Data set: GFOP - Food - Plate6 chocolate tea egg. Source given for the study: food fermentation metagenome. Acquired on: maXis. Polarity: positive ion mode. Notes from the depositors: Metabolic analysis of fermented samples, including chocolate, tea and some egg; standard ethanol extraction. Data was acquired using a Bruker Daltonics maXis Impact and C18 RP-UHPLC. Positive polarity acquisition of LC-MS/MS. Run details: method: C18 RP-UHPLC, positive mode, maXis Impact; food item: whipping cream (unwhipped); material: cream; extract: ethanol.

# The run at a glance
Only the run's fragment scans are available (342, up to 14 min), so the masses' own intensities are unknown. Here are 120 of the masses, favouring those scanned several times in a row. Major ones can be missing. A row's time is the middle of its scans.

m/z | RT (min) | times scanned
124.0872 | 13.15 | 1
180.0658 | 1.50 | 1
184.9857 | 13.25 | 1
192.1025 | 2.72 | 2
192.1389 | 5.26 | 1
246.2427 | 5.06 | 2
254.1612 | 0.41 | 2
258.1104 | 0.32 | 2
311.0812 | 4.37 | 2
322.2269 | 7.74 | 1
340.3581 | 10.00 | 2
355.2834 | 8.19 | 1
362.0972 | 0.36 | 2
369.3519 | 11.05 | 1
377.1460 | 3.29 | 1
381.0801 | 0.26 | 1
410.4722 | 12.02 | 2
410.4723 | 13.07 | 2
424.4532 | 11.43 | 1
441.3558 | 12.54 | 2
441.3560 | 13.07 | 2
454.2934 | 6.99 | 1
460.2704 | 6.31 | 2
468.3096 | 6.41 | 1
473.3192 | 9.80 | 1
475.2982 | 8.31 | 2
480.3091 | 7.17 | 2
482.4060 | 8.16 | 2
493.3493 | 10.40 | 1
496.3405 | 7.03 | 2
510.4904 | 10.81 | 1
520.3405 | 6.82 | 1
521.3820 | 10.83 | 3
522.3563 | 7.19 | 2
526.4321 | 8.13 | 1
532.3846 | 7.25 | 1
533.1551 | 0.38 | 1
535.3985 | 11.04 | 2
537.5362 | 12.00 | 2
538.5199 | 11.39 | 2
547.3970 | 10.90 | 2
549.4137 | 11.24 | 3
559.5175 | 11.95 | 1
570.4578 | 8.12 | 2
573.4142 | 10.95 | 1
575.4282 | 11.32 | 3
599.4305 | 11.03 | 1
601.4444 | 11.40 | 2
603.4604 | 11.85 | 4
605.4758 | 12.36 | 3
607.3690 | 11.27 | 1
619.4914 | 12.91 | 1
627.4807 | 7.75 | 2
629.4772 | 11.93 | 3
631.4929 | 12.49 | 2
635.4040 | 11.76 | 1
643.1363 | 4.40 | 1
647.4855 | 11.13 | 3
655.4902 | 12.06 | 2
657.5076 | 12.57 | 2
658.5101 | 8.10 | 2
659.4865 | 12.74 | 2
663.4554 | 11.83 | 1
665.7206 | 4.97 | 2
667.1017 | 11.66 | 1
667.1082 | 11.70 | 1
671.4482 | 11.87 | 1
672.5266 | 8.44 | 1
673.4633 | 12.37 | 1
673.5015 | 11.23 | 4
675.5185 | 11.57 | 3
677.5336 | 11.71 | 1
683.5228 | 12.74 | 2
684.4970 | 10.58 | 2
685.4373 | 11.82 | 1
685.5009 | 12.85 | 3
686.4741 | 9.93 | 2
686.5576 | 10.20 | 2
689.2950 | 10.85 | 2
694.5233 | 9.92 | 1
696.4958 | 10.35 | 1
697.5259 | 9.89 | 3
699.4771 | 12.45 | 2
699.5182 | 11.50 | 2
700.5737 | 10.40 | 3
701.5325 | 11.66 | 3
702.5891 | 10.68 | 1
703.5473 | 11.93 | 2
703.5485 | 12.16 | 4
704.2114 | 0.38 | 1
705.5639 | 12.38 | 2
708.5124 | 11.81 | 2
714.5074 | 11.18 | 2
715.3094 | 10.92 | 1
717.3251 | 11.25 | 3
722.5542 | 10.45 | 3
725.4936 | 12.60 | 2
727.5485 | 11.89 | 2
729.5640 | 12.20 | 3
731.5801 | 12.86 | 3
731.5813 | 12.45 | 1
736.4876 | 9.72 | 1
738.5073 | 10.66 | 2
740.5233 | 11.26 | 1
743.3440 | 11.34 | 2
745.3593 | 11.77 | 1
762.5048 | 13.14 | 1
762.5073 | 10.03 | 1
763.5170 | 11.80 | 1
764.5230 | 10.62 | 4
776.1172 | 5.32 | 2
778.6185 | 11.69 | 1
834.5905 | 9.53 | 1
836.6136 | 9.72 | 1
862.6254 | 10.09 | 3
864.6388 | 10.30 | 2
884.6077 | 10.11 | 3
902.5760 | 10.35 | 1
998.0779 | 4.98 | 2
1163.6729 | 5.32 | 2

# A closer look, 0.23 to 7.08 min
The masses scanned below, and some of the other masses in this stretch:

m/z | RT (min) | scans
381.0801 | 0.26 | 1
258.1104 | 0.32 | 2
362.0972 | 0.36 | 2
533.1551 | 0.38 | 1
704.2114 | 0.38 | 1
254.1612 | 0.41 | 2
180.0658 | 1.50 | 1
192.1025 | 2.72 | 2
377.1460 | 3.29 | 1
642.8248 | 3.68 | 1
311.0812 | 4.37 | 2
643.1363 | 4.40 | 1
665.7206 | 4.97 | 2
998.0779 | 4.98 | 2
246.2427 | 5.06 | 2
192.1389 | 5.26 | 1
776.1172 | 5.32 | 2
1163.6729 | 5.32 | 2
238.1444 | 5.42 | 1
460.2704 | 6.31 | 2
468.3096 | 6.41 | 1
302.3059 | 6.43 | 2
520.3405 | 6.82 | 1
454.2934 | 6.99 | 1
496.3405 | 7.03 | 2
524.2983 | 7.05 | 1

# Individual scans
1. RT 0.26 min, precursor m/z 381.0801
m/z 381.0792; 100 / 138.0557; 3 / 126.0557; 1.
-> Ion formula C15H18NaO10+; adduct and structure open. This scan alone may not settle the call.

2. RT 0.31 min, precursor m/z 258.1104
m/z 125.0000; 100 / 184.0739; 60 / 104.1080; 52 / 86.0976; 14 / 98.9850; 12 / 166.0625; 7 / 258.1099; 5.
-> Glycero-3-phosphocholine, C8H20NO6P, [M+H]+, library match (level 2). SMILES C[N+](C)(C)CCOP(=O)([O-])OCC(O)CO. Class: Glycerophospholipids.

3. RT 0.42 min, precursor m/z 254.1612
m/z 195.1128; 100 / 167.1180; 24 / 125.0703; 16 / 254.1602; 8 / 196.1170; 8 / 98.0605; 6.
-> Peaks explained: 195.1128 C10H15N2O2+, 167.1180 C9H15N2O+, 125.0703 C6H9N2O+, 98.0605 C5H8NO+. Tentatively Verpacamide A, NC(N)=NCCCC1NC(=O)C2CCCN2C1=O or a related isomer (C11H19N5O2, [M+H]+). Class: Carboxylic acids and derivatives.

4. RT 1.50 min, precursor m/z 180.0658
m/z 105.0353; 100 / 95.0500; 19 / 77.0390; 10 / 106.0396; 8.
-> Ion formula C9H10NO3+; adduct and structure open. This scan alone may not settle the call. Some main peaks are unassigned, so the spectrum may be mixed.

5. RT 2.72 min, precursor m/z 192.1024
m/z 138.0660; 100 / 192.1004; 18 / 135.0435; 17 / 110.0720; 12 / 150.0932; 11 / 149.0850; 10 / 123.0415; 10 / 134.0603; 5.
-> Ion formula C11H14NO2+; adduct and structure open. This scan alone may not settle the call. Some main peaks are unassigned, so the spectrum may be mixed.

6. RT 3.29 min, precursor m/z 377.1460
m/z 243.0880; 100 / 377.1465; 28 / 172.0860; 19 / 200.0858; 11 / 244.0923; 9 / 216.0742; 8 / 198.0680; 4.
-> Putatively Riboflavin (C17H20N4O6, [M+H]+): Cc1cc2nc3c(=O)[nH]c(=O)nc-3n(CC(O)C(O)C(O)CO)c2cc1C. Compound class: Pteridines and derivatives.

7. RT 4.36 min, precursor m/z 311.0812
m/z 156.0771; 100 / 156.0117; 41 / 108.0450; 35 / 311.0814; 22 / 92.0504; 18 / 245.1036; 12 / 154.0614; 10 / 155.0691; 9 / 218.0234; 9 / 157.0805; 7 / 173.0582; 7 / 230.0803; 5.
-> Assigned product ions: 156.0771 C6H10N3O2+, 156.0117 C6H6NO2S+, 108.0450 C6H6NO+, 92.0504 C6H6N+. [M+H]+ of C12H14N4O4S, probably Sulfadimethoxine, COc1cc(NS(=O)(=O)c2ccc(N)cc2)nc(OC)n1. Class: Benzene and substituted derivatives.
Structure candidates for C12H14N4O4S [M+H]+, most likely first: Sulfadimethoxine, COc1cc(NS(=O)(=O)c2ccc(N)cc2)nc(OC)n1: 0.79 | sulphamoprine, COc1cc(OC)nc(NS(=O)(=O)c2ccc(N)cc2)n1: 0.09 | Sulfadoxine, COc1ncnc(NS(=O)(=O)c2ccc(N)cc2)c1OC: 0.05 | something else: 0.07

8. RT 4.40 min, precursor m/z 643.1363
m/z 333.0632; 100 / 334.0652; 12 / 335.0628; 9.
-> Elutes with scan 7, and together they fit one molecule, C12H14N4O4S, as [M+H]+ there and [2M+Na]+ here. So this ion is probably C24H28N8NaO8S2+.

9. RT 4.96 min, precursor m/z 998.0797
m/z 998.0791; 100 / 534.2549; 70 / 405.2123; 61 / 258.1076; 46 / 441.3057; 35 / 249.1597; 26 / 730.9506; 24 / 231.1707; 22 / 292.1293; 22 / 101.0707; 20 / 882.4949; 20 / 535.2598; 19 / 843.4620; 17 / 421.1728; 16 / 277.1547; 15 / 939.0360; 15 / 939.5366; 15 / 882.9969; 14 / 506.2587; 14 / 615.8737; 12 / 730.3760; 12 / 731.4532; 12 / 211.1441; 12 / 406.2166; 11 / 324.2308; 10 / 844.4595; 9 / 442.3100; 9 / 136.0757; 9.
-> Small ions: 136.0757 C8H10NO+, 101.0707 C4H9N2O+.

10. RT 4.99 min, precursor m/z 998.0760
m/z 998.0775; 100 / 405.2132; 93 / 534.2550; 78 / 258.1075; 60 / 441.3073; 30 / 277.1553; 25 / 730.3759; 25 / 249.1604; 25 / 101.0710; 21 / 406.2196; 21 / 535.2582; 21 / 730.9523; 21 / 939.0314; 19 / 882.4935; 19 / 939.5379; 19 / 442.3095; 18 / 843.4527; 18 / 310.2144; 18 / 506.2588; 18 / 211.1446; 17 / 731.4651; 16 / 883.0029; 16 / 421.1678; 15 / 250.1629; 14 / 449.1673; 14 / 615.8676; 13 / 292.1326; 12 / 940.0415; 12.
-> Small ions: 101.0710 C4H9N2O+.

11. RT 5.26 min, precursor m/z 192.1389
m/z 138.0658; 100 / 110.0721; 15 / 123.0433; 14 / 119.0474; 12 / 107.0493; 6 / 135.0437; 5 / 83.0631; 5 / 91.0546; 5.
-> Fragments: 107.0493 C7H7O+, 91.0546 C7H7+. Best ion formula, uncertain: C12H18NO+. Some main peaks are unassigned, so the spectrum may be mixed.

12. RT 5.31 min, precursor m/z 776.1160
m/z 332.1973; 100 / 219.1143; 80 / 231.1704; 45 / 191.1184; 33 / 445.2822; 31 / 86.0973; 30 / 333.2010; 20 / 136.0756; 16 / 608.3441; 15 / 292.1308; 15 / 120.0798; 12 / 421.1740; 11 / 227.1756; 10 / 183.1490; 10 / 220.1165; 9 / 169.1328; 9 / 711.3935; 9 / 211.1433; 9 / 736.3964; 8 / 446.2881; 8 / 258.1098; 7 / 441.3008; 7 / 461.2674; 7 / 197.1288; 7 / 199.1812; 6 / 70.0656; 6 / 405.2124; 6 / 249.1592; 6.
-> Small ions: 136.0756 C8H10NO+, 70.0656 C4H8N+. Possible markers: 136.0756 (tyrosine immonium).

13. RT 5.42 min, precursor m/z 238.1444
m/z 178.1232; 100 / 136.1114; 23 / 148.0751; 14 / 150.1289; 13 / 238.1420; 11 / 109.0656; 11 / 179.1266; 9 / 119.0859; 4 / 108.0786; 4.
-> Losses from the precursor: C2H4O2 to 178.1232. Assigned product ions: 178.1232 C11H16NO+, 150.1289 C10H16N+, 148.0751 C9H10NO+, 136.1114 C9H14N+. Ion C13H20NO3+, likely [M+H]+ of C13H19NO3; structure open.

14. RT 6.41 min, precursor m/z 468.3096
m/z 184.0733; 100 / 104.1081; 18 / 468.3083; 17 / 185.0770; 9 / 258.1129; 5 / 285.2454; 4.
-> Fragment formulas: 184.0733 C5H15NO4P+, 104.1081 C5H14NO+. Lipid: LPC 14:0 (C22H46NO7P, [M+H]+).

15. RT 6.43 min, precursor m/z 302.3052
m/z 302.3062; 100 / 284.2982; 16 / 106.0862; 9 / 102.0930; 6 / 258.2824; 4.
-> Ion formula C18H40NO2+; adduct and structure open. This scan alone may not settle the call.

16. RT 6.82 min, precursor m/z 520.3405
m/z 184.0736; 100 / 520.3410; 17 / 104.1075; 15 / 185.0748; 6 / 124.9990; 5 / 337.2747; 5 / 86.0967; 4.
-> Fragment formulas: 337.2747 C21H37O3+, 184.0736 C5H15NO4P+, 124.9990 C2H6O4P+, 104.1075 C5H14NO+. Lipid: LPC 18:2 (C26H50NO7P, [M+H]+). Double-bond position and branching are not determined.

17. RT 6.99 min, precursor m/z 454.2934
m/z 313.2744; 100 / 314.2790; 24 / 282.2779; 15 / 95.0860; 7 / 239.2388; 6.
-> [M+H]+ of LPE 16:0, C21H44NO7P (rule-based lipid annotation).

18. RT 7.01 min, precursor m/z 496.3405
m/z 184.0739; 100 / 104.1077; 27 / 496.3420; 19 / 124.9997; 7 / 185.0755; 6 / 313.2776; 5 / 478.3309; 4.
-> Assigned product ions: 184.0739 C5H15NO4P+, 124.9997 C2H6O4P+, 104.1077 C5H14NO+. Fragments are those of a lysophosphatidylcholine. Mass fits LPC 16:0, C24H50NO7P, as [M+H]+. The spectrum gives chain length, not branching or attachment site.

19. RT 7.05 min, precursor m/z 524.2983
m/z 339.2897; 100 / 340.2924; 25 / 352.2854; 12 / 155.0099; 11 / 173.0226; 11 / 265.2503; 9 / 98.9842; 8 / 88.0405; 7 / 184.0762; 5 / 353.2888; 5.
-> Assigned ions: 352.2854 C21H38NO3+, 339.2897 C21H39O3+. Tentatively the lipid LPS 18:1 (C24H46NO9P, [M+H]+).

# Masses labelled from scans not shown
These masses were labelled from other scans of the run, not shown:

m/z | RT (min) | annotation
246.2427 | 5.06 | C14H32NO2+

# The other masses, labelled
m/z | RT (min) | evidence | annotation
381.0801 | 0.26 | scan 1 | probably C15H18NaO10+
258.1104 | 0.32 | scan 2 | putatively Glycero-3-phosphocholine, C8H20NO6P [M+H]+
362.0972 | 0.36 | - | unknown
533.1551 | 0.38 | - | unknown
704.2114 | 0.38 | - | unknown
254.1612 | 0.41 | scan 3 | tentatively Verpacamide A or an isomer, C11H19N5O2 [M+H]+
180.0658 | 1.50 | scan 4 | probably C9H10NO3+ (the spectrum may be mixed)
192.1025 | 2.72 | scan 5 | probably C11H14NO2+ (the spectrum may be mixed)
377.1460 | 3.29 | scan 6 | putatively Riboflavin, C17H20N4O6 [M+H]+
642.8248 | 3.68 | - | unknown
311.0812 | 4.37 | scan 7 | likely Sulfadimethoxine, C12H14N4O4S [M+H]+, often an added standard
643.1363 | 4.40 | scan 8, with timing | probably [2M+Na]+ of the molecule that gives 311.0812 (likely Sulfadimethoxine), often an added standard
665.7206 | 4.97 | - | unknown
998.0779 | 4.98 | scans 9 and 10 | unknown
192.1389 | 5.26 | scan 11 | tentatively C12H18NO+ (the spectrum may be mixed)
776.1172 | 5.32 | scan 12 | unknown
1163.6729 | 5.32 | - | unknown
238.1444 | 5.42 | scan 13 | probably C13H19NO3 [M+H]+
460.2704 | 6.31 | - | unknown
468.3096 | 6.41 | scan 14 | LPC 14:0, C22H46NO7P [M+H]+
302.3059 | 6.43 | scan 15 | probably C18H40NO2+
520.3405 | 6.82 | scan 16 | LPC 18:2, C26H50NO7P [M+H]+
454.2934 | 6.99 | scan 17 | LPE 16:0, C21H44NO7P [M+H]+
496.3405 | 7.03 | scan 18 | LPC 16:0, C24H50NO7P [M+H]+
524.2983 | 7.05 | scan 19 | tentatively LPS 18:1, C24H46NO9P [M+H]+

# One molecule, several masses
- At 4.37 min, 2 masses probably come from one molecule, likely Sulfadimethoxine (C12H14N4O4S), often an added standard: 311.0812 [M+H]+ and 643.1363 [2M+Na]+.